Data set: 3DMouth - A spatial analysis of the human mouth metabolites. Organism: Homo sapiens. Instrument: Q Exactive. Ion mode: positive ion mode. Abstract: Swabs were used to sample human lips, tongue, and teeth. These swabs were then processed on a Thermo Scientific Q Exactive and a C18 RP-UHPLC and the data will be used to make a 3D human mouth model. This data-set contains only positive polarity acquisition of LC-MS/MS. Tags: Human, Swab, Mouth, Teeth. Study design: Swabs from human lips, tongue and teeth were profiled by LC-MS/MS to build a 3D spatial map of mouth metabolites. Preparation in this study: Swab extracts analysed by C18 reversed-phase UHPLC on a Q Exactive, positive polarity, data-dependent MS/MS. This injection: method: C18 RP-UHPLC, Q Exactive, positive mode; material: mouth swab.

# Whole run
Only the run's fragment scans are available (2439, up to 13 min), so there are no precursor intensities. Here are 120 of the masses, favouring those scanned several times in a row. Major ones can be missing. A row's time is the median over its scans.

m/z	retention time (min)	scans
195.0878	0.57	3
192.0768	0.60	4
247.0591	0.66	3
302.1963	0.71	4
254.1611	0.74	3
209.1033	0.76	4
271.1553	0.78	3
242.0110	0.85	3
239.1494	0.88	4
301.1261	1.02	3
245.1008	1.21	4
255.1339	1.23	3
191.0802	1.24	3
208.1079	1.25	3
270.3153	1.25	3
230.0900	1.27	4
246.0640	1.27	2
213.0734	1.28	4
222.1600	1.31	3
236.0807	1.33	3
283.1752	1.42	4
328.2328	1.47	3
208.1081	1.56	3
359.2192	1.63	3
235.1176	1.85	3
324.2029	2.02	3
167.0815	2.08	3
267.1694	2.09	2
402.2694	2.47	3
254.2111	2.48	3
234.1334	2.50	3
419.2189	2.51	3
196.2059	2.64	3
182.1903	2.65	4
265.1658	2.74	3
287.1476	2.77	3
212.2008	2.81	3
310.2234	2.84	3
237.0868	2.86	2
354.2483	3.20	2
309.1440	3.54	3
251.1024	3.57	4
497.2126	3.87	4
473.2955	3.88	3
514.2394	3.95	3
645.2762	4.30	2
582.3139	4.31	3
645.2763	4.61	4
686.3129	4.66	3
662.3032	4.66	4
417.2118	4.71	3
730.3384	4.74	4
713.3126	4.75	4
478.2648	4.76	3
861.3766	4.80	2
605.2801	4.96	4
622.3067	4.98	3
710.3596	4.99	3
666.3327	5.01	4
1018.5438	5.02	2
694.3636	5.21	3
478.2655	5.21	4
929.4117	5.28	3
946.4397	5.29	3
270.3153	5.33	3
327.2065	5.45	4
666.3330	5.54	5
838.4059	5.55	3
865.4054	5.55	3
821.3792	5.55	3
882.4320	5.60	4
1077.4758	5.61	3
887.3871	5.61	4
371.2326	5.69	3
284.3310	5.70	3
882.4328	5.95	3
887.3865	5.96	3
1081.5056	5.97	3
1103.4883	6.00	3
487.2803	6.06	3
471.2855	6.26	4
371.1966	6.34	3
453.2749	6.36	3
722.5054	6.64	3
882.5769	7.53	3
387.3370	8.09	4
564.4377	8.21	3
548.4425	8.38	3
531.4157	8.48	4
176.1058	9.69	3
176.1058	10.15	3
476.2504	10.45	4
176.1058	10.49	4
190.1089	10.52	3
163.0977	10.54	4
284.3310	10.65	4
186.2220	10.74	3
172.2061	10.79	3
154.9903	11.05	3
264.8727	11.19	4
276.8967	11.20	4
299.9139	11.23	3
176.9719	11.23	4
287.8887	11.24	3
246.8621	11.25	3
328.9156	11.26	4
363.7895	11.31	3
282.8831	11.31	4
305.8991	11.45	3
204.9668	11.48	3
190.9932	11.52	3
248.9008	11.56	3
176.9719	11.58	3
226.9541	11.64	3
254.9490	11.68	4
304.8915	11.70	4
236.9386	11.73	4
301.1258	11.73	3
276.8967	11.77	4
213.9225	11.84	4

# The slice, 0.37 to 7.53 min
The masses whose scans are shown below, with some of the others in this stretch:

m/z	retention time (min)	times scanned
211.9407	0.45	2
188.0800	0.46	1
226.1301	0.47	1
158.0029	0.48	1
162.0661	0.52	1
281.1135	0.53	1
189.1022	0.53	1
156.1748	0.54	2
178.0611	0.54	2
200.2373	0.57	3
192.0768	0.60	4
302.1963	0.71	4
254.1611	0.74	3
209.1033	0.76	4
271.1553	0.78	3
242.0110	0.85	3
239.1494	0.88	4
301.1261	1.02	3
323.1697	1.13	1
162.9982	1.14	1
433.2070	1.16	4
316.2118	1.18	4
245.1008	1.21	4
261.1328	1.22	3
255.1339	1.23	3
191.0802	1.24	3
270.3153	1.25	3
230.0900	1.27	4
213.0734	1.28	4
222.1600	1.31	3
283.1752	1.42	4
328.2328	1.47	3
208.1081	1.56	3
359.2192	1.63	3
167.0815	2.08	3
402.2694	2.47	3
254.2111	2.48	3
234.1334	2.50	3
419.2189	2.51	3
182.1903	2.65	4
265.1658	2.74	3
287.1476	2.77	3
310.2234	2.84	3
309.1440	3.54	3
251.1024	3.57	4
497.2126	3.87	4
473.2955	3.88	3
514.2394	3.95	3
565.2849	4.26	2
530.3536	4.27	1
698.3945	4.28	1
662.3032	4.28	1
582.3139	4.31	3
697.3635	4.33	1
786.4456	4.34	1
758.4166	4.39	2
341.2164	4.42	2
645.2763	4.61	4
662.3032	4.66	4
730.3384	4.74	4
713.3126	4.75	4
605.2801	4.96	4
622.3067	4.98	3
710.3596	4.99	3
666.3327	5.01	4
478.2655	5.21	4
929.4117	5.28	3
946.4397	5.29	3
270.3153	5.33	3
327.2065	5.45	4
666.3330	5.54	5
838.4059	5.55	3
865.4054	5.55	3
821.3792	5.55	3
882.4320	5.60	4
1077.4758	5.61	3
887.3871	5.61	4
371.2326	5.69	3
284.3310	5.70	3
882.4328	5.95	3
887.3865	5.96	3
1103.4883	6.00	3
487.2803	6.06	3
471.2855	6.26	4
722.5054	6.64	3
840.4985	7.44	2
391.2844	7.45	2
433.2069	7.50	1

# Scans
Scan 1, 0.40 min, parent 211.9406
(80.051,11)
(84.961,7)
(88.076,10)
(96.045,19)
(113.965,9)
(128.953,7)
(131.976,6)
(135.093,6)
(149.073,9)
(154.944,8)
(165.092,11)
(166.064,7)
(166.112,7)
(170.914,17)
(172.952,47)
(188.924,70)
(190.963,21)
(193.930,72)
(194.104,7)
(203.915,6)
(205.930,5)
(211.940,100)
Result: Reads as iron adduct ion (FeC3H7NO4Cl+).

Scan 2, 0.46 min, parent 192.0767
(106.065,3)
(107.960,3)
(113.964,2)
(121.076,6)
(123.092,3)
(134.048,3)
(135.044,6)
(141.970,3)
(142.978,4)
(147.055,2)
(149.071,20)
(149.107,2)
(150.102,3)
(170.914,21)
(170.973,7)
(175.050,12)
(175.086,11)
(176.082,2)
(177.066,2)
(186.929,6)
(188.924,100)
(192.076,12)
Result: Ion C9H10N3O2+, likely [M+H]+ of C9H9N3O2; structure open. Some main peaks are unassigned, so the spectrum may be mixed.

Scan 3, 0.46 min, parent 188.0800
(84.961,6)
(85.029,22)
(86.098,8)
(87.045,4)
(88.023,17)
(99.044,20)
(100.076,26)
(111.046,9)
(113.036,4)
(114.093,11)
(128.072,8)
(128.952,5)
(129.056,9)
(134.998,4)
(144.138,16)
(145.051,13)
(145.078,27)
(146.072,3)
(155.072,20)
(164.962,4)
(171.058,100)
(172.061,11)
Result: The ion is C8H11N3NaO+. Another ion of the same compound would help confirm this. Some main peaks are unassigned, so the spectrum may be mixed.

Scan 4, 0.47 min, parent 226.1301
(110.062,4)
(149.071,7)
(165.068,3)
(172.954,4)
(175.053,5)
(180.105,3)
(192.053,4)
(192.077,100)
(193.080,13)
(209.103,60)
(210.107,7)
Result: Best ion formula, uncertain: C9H16N5O2+. Some main peaks are unassigned, so the spectrum may be mixed.

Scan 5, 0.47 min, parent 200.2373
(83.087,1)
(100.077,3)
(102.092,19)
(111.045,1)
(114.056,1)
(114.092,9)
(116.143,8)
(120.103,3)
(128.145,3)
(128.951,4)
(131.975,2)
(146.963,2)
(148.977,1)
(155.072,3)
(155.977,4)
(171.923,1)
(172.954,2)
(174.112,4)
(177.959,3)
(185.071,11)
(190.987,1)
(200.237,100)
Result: Best ion formula, uncertain: C13H30N+.

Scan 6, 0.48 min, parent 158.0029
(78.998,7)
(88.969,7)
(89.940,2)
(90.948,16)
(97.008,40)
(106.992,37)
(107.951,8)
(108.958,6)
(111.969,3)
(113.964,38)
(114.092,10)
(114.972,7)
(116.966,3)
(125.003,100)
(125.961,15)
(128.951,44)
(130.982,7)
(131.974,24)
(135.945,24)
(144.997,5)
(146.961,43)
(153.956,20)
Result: Reads as inorganic or metal-containing ion. A better scan would help confirm this.

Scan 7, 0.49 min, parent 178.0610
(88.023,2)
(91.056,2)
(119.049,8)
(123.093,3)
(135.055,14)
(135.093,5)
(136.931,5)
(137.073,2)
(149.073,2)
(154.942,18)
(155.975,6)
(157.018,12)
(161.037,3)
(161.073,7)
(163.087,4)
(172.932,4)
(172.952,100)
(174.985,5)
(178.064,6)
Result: Ion C8H8N3O2+, likely [M+H]+ of C8H7N3O2; structure open. Some main peaks are unassigned, so the spectrum may be mixed.

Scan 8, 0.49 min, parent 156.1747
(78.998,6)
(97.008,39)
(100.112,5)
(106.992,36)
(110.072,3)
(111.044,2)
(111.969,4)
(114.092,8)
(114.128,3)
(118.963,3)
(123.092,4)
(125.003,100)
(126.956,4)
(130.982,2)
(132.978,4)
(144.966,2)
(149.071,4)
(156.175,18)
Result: The ion is C10H22N+. Some main peaks are unassigned, so the spectrum may be mixed.

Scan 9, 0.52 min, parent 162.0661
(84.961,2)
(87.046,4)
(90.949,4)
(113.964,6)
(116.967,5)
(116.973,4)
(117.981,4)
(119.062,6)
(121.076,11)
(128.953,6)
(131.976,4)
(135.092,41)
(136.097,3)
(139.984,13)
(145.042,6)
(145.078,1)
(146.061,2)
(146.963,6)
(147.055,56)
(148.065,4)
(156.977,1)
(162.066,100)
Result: The ion is C8H8N3O+. A better scan would help confirm this.

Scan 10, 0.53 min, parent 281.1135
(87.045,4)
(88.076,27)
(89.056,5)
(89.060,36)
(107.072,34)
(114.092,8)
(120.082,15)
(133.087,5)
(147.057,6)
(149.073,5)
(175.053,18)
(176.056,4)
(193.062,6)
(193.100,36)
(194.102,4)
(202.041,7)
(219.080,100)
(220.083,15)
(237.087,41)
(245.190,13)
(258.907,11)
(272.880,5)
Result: Best ion formula, uncertain: C13H17N2O5+. A better scan would help confirm this. Some main peaks are unassigned, so the spectrum may be mixed.

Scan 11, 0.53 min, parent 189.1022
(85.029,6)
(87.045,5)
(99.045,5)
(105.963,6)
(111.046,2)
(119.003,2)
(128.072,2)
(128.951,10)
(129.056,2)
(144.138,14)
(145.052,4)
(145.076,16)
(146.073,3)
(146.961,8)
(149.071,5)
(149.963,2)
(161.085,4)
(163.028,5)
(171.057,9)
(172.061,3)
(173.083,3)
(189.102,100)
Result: Ion C11H13N2O+, likely [M+H]+ of C11H12N2O; structure open.

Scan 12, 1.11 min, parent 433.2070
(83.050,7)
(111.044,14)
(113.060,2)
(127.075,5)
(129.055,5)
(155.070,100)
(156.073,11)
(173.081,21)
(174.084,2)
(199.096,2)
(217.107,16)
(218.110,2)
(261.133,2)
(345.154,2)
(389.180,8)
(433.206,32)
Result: Tentatively 1,4,7,14,17,20-hexaoxacyclohexacosane-8,13,21,26-tetrone, O=C1CCCCC(=O)OCCOCCOC(=O)CCCCC(=O)OCCOCCO1 (C20H32O10, [M+H]+). Class: Carboxylic acids and derivatives.
Candidates for C20H32O10 [M+H]+, with the chance of each:
  1,4,7,14,17,20-hexaoxacyclohexacosane-8,13,21,26-tetrone, O=C1CCCCC(=O)OCCOCCOC(=O)CCCCC(=O)OCCOCCO1, p=67%
  not listed, p=33%
Peak assignments:
  83.050 C5H7O+
  111.044 C6H7O2+
  127.075 C7H11O2+
  129.055 C6H9O3+
  217.107 C10H17O5+
  389.180 C18H29O9+
  433.206 C20H33O10+ precursor

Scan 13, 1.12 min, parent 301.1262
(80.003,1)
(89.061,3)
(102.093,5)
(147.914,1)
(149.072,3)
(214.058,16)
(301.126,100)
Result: Ion C13H18N4NaO3+, likely [M+Na]+ of C13H18N4O3; structure open. Another ion of the same compound would help confirm this.
Peak assignments:
  149.072 C8H9N2O+
  214.058 C9H9N3NaO2+
  301.126 C13H18N4NaO3+ precursor

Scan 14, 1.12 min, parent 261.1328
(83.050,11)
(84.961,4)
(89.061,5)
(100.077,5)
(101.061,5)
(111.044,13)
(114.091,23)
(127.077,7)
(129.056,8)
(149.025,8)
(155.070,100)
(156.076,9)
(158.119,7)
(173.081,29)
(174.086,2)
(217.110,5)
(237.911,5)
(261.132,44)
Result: Reads as magnesium adduct ion (MgC12H19N3O2+).

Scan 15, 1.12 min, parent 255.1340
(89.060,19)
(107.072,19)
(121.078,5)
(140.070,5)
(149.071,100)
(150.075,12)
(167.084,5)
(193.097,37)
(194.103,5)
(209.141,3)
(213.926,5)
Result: Tentatively Cc1ccc(NC(=O)OCCOCCO)cc1N or a related isomer (C12H18N2O4, [M+H]+).
Candidates for C12H18N2O4 [M+H]+, with the chance of each:
  Cc1ccc(NC(=O)OCCOCCO)cc1N, p=39%
  Cc1ccc(N)cc1NC(=O)OCCOCCO, p=21%
  Cc1c(N)cccc1NC(=O)OCCOCCO, p=15%
  not listed, p=25%
Peak assignments:
  89.060 C4H9O2+
  140.070 C7H10NO2+
  149.071 C8H9N2O+
  193.097 C10H13N2O2+

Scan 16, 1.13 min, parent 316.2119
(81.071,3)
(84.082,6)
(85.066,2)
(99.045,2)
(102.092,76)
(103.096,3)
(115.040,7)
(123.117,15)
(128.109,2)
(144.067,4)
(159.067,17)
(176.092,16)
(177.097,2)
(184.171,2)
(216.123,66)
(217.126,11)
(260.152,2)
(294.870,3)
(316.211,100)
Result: Tentatively COC(=O)CCC(=O)OCCN1C(C)(C)CC(O)CC1(C)C (C16H29NO5, [M+H]+).
Candidates for C16H29NO5 [M+H]+, with the chance of each:
  COC(=O)CCC(=O)OCCN1C(C)(C)CC(O)CC1(C)C, p=62%
  C=C(CC(=O)OC)OOCCN1C(C)(C)CC(O)CC1(C)C, p=7%
  COC(=O)CCC(=O)OCCN1C(C)(C)CCC(O)C1(C)C, p=5%
  not listed, p=26%
Peak assignments:
  102.092 C5H12NO+
  123.117 C9H15+
  144.067 C6H10NO3+
  176.092 C7H14NO4+
  216.123 C10H18NO4+
  316.211 C16H30NO5+ precursor

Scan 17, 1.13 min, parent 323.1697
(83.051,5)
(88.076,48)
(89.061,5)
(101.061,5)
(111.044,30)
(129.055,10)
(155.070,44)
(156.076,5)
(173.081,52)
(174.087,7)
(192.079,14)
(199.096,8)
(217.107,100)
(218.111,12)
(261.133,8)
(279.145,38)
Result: Best ion formula, uncertain: C14H27O8+.
Peak assignments:
  111.044 C6H7O2+
  129.055 C6H9O3+
  192.079 C11H12O3+•
  217.107 C10H17O5+
  261.133 C12H21O6+
  279.145 C12H23O7+

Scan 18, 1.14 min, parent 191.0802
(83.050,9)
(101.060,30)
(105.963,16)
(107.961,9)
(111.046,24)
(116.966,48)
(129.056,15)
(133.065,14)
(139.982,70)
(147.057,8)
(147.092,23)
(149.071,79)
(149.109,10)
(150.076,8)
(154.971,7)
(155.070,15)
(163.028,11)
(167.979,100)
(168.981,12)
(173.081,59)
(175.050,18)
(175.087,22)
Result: Neutral losses: C2H2O to 149.071, CO2 to 147.092. By mass alone: 147.092 C9H11N2+, 83.050 C5H7O+.

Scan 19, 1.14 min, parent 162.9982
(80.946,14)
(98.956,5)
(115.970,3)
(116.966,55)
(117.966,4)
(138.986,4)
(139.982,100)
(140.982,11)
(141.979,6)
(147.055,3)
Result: Reads as inorganic or metal-containing ion.

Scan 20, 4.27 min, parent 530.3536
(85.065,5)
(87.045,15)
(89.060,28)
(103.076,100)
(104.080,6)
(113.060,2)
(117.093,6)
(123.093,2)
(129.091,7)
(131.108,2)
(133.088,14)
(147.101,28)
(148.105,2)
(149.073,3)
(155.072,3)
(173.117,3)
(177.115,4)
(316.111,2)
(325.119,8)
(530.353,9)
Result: Tentatively C=CCOCCOCCOCCOCCOCCOCCOCCOCCOCCOCCOC (C24H48O11, [M+NH4]+).
Candidates for C24H48O11 [M+NH4]+, with the chance of each:
  C=CCOCCOCCOCCOCCOCCOCCOCCOCCOCCOCCOC, p=54%
  C=COCCCOCCOCCOCCOCCOCCOCCOCCOCCOCCOC, p=3%
  not listed, p=43%
Peak assignments:
  85.065 C5H9O+
  87.045 C4H7O2+
  89.060 C4H9O2+
  103.076 C5H11O2+
  129.091 C7H13O2+
  147.101 C7H15O3+
  530.353 C24H52NO11+ precursor

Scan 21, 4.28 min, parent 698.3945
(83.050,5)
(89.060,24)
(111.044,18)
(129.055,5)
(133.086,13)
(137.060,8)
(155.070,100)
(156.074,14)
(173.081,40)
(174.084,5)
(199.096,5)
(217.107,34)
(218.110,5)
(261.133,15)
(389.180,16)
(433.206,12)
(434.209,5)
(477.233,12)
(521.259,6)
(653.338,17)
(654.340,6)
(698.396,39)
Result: Neutral losses: C2H7N to 653.338. By mass alone: 89.060 C4H9O2+, 83.050 C5H7O+. Often a marker: 89.060 (polyethylene glycol unit); isomers are possible.

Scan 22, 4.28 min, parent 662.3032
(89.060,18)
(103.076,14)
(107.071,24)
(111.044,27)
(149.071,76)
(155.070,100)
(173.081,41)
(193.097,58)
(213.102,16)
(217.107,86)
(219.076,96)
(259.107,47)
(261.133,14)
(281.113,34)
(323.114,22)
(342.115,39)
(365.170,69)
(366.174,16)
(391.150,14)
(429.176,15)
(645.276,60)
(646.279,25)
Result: Best ion formula, uncertain: C31H44N5O11+.
Peak assignments:
  89.060 C4H9O2+
  103.076 C5H11O2+
  107.071 C4H11O3+
  111.044 C6H7O2+
  149.071 C8H9N2O+
  193.097 C10H13N2O2+
  213.102 C13H13N2O+
  217.107 C10H17O5+
  219.076 C11H11N2O3+
  259.107 C14H15N2O3+
  261.133 C12H21O6+
  281.113 C13H17N2O5+
  391.150 C19H23N2O7+
  645.276 C31H41N4O11+

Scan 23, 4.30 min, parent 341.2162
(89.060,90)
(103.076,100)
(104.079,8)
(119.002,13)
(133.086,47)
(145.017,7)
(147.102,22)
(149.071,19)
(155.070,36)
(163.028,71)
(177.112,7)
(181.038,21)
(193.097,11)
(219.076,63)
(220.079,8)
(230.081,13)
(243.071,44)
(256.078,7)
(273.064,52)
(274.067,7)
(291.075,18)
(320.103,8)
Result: Tentatively COCCOCCOCCOCCOCCOCCOCCO or a related isomer (C15H32O8, [M+H]+). Some main peaks are unassigned, so the spectrum may be mixed.

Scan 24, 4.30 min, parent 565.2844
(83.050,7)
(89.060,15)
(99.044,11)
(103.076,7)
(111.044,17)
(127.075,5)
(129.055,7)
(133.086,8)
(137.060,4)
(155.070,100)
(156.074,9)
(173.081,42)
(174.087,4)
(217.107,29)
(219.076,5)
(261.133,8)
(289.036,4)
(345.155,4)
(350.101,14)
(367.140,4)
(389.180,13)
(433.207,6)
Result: Ion C26H45O13+, likely [M+H]+ of C26H44O13; structure open. Class: Carboxylic acids and derivatives.
Peak assignments:
  83.050 C5H7O+
  89.060 C4H9O2+
  99.044 C5H7O2+
  103.076 C5H11O2+
  111.044 C6H7O2+
  127.075 C7H11O2+
  129.055 C6H9O3+
  137.060 C8H9O2+
  217.107 C10H17O5+
  261.133 C12H21O6+
  289.036 C14H9O7+
  345.155 C16H25O8+
  389.180 C18H29O9+
  433.207 C20H33O10+

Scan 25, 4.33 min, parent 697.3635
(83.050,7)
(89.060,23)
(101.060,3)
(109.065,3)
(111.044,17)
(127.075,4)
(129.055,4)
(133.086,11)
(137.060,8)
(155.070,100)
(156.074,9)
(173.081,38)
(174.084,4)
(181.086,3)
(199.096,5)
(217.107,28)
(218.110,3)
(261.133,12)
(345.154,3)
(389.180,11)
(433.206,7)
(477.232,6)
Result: Best ion formula, uncertain: C32H57O16+. Another ion of the same compound would help confirm this.
Peak assignments:
  83.050 C5H7O+
  89.060 C4H9O2+
  111.044 C6H7O2+
  127.075 C7H11O2+
  137.060 C8H9O2+
  199.096 C10H15O4+
  217.107 C10H17O5+
  261.133 C12H21O6+
  389.180 C18H29O9+
  433.206 C20H33O10+
  477.232 C22H37O11+

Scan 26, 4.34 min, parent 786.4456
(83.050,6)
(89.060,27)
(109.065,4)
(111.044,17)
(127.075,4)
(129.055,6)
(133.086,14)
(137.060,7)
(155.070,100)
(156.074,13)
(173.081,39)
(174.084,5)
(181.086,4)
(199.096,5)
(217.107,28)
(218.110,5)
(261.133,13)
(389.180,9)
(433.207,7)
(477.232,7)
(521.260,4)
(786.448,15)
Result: By mass alone: 89.060 C4H9O2+, 83.050 C5H7O+. Often a marker: 89.060 (polyethylene glycol unit); isomers are possible.

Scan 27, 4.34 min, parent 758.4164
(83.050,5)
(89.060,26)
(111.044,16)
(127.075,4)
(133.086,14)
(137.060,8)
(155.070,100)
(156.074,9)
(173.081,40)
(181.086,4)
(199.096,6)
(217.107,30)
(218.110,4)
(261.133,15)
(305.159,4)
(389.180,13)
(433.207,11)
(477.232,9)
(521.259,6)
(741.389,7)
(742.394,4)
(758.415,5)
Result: Best ion formula, uncertain: C34H64NO17+.
Peak assignments:
  83.050 C5H7O+
  89.060 C4H9O2+
  111.044 C6H7O2+
  137.060 C8H9O2+
  199.096 C10H15O4+
  217.107 C10H17O5+
  261.133 C12H21O6+
  305.159 C14H25O7+
  389.180 C18H29O9+
  433.207 C20H33O10+
  477.232 C22H37O11+
  521.259 C24H41O12+
  741.389 C34H61O17+
  758.415 C34H64NO17+ precursor

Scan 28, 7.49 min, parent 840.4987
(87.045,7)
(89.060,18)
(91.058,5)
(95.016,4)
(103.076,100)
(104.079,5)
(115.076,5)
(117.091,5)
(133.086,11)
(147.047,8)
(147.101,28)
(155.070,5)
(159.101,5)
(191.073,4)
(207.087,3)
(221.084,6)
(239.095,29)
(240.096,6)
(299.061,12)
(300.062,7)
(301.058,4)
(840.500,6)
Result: By mass alone: 89.060 C4H9O2+, 87.045 C4H7O2+. Often a marker: 89.060 (polyethylene glycol unit); isomers are possible.

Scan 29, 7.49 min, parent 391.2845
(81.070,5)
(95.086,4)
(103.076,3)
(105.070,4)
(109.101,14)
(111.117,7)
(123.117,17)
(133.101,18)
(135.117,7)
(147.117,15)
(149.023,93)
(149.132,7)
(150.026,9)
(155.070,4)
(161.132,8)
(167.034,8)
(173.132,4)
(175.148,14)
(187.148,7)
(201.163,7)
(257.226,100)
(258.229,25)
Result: Tentatively CC(C)C1=CC2=CCC3C(C)(C(=O)OCCOCCO)CCCC3(C)C2CC1 (C24H38O4, [M+H]+).
Candidates for C24H38O4 [M+H]+, with the chance of each:
  CC(C)C1=CC2=CCC3C(C)(C(=O)OCCOCCO)CCCC3(C)C2CC1, p=53%
  COCC(O)COC(=O)C1(C)CCCC2(C)C3CCC(C(C)C)=CC3=CCC12, p=10%
  COC(=O)C1(C)CCCC2(C)C3CCC4CC3(CCC12)CC4(C)COC(C)=O, p=4%
  not listed, p=33%
Peak assignments:
  81.070 C6H9+
  105.070 C8H9+
  109.101 C8H13+
  111.117 C8H15+
  123.117 C9H15+
  135.117 C10H15+
  147.117 C11H15+
  149.023 C8H5O3+
  149.132 C11H17+
  161.132 C12H17+
  167.034 C8H7O4+
  173.132 C13H17+
  175.148 C13H19+
  187.148 C14H19+
  201.163 C15H21+
  257.226 C19H29+

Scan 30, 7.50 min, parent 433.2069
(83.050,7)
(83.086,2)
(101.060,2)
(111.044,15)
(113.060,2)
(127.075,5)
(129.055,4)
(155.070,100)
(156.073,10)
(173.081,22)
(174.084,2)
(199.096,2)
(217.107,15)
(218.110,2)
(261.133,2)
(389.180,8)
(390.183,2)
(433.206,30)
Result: Tentatively 1,4,7,14,17,20-hexaoxacyclohexacosane-8,13,21,26-tetrone, O=C1CCCCC(=O)OCCOCCOC(=O)CCCCC(=O)OCCOCCO1 (C20H32O10, [M+H]+).
Candidates for C20H32O10 [M+H]+, with the chance of each:
  1,4,7,14,17,20-hexaoxacyclohexacosane-8,13,21,26-tetrone, O=C1CCCCC(=O)OCCOCCOC(=O)CCCCC(=O)OCCOCCO1, p=67%
  not listed, p=33%
Peak assignments:
  83.050 C5H7O+
  111.044 C6H7O2+
  127.075 C7H11O2+
  129.055 C6H9O3+
  217.107 C10H17O5+
  389.180 C18H29O9+
  433.206 C20H33O10+ precursor

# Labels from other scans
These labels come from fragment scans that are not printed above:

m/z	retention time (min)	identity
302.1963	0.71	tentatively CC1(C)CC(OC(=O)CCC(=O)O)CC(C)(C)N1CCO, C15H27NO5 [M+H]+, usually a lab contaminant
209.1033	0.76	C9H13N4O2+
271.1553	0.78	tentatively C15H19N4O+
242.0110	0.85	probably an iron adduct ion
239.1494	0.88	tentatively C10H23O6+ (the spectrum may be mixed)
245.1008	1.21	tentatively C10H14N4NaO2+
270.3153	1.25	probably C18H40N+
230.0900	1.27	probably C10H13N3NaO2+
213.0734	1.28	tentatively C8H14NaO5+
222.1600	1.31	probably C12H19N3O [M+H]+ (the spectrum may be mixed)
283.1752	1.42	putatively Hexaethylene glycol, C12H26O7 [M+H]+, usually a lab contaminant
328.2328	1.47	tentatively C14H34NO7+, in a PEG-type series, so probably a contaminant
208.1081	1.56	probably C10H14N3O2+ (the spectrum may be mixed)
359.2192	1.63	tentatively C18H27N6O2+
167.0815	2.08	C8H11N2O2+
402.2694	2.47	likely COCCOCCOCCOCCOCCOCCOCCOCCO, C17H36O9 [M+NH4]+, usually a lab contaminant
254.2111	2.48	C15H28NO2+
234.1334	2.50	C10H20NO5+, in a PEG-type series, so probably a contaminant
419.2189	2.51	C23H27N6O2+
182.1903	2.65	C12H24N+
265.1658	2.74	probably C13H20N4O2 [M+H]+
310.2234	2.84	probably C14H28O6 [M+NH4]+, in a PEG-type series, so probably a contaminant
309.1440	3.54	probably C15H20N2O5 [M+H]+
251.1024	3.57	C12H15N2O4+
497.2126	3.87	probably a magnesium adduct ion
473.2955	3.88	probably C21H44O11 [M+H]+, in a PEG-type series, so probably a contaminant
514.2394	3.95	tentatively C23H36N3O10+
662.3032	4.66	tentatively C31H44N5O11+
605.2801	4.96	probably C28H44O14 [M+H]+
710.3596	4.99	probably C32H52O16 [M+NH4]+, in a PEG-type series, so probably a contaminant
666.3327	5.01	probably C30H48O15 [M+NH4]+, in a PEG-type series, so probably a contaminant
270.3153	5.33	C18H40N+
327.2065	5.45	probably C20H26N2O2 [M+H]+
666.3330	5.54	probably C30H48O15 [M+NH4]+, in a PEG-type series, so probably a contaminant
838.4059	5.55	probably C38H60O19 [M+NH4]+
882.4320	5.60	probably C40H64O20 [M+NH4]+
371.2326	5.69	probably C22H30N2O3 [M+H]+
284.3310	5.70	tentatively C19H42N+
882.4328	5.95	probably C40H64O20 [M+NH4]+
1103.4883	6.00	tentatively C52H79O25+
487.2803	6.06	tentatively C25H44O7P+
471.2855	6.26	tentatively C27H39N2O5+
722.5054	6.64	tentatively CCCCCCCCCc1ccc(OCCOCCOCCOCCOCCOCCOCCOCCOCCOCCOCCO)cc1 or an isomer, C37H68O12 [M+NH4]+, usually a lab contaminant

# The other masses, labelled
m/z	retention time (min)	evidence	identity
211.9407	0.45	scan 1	probably an iron adduct ion
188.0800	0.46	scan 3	probably C8H11N3NaO+ (the spectrum may be mixed)
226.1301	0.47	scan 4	tentatively C9H16N5O2+ (the spectrum may be mixed)
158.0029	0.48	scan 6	probably an inorganic or metal-containing ion
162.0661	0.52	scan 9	probably C8H8N3O+
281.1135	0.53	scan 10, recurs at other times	tentatively C13H17N2O5+ (the spectrum may be mixed) (perhaps background, or a peak's tail)
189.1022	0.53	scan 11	probably C11H12N2O [M+H]+
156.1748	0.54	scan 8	probably C10H22N+ (the spectrum may be mixed)
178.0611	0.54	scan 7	probably C8H7N3O2 [M+H]+ (the spectrum may be mixed)
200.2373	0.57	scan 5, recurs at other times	tentatively C13H30N+ (perhaps background, or a peak's tail)
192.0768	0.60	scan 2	probably C9H9N3O2 [M+H]+ (the spectrum may be mixed)
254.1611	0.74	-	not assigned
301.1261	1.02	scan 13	probably C13H18N4O3 [M+Na]+
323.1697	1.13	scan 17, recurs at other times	tentatively C14H27O8+ (perhaps background, or a peak's tail)
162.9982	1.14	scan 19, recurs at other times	probably an inorganic or metal-containing ion (perhaps background, or a peak's tail)
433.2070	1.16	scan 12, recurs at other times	tentatively 1,4,7,14,17,20-hexaoxacyclohexacosane-8,13,21,26-tetrone, C20H32O10 [M+H]+, usually a lab contaminant (perhaps background, or a peak's tail)
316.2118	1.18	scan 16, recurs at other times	tentatively COC(=O)CCC(=O)OCCN1C(C)(C)CC(O)CC1(C)C, C16H29NO5 [M+H]+, usually a lab contaminant (perhaps background, or a peak's tail)
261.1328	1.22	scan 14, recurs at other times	probably a magnesium adduct ion (perhaps background, or a peak's tail)
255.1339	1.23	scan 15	tentatively Cc1ccc(NC(=O)OCCOCCO)cc1N or an isomer, C12H18N2O4 [M+H]+
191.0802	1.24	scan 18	not assigned
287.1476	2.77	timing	probably [M+Na]+ of the molecule that gives 265.1658 (C13H20N4O2)
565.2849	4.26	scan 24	probably C26H44O13 [M+H]+, in a PEG-type series, so probably a contaminant
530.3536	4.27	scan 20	tentatively C=CCOCCOCCOCCOCCOCCOCCOCCOCCOCCOCCOC, C24H48O11 [M+NH4]+, usually a lab contaminant
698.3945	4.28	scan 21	not assigned
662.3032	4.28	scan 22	tentatively C31H44N5O11+
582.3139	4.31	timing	probably [M+NH4]+ of the molecule that gives 565.2849 (C26H44O13), in a PEG-type series, so probably a contaminant
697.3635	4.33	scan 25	tentatively C32H57O16+, in a PEG-type series, so probably a contaminant
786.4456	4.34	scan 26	not assigned
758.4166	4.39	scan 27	tentatively C34H64NO17+, in a PEG-type series, so probably a contaminant
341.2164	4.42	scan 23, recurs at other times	tentatively COCCOCCOCCOCCOCCOCCOCCO or an isomer, C15H32O8 [M+H]+ (the spectrum may be mixed), usually a lab contaminant (perhaps background, or a peak's tail)
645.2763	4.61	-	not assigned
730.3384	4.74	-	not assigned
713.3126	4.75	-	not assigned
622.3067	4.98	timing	probably [M+NH4]+ of the molecule that gives 605.2801 (C28H44O14)
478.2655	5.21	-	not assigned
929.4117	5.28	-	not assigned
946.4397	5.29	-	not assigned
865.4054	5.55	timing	probably [M+H]+ of the molecule that gives 882.4320 (C40H64O20)
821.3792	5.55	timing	probably [M+H]+ of the molecule that gives 838.4059 (C38H60O19)
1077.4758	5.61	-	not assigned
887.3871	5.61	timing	probably [M+Na]+ of the molecule that gives 882.4320 (C40H64O20)
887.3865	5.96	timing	probably [M+Na]+ of the molecule that gives 882.4328 (C40H64O20)
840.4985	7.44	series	probably an ethoxylated polymer, in a series with steps of C2H4O
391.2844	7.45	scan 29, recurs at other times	tentatively CC(C)C1=CC2=CCC3C(C)(C(=O)OCCOCCO)CCCC3(C)C2CC1, C24H38O4 [M+H]+ (perhaps background, or a peak's tail)
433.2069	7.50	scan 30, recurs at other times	tentatively 1,4,7,14,17,20-hexaoxacyclohexacosane-8,13,21,26-tetrone, C20H32O10 [M+H]+, usually a lab contaminant (perhaps background, or a peak's tail)

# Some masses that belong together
- At 2.74 min, 2 masses probably come from one molecule, C13H20N4O2: 265.1658 [M+H]+ and 287.1476 [M+Na]+.
- At 4.26 min, 2 masses probably come from one molecule, C26H44O13, in a PEG-type series, so probably a contaminant: 565.2849 [M+H]+ and 582.3139 [M+NH4]+.
- At 4.96 min, 2 masses probably come from one molecule, C28H44O14: 605.2801 [M+H]+ and 622.3067 [M+NH4]+.
- At 5.55 min, 2 masses probably come from one molecule, C38H60O19: 838.4059 [M+NH4]+ and 821.3792 [M+H]+.
- At 5.60 min, 3 masses probably come from one molecule, C40H64O20: 882.4320 [M+NH4]+, 865.4054 [M+H]+ and 887.3871 [M+Na]+.
- At 5.95 min, 2 masses probably come from one molecule, C40H64O20: 882.4328 [M+NH4]+ and 887.3865 [M+Na]+.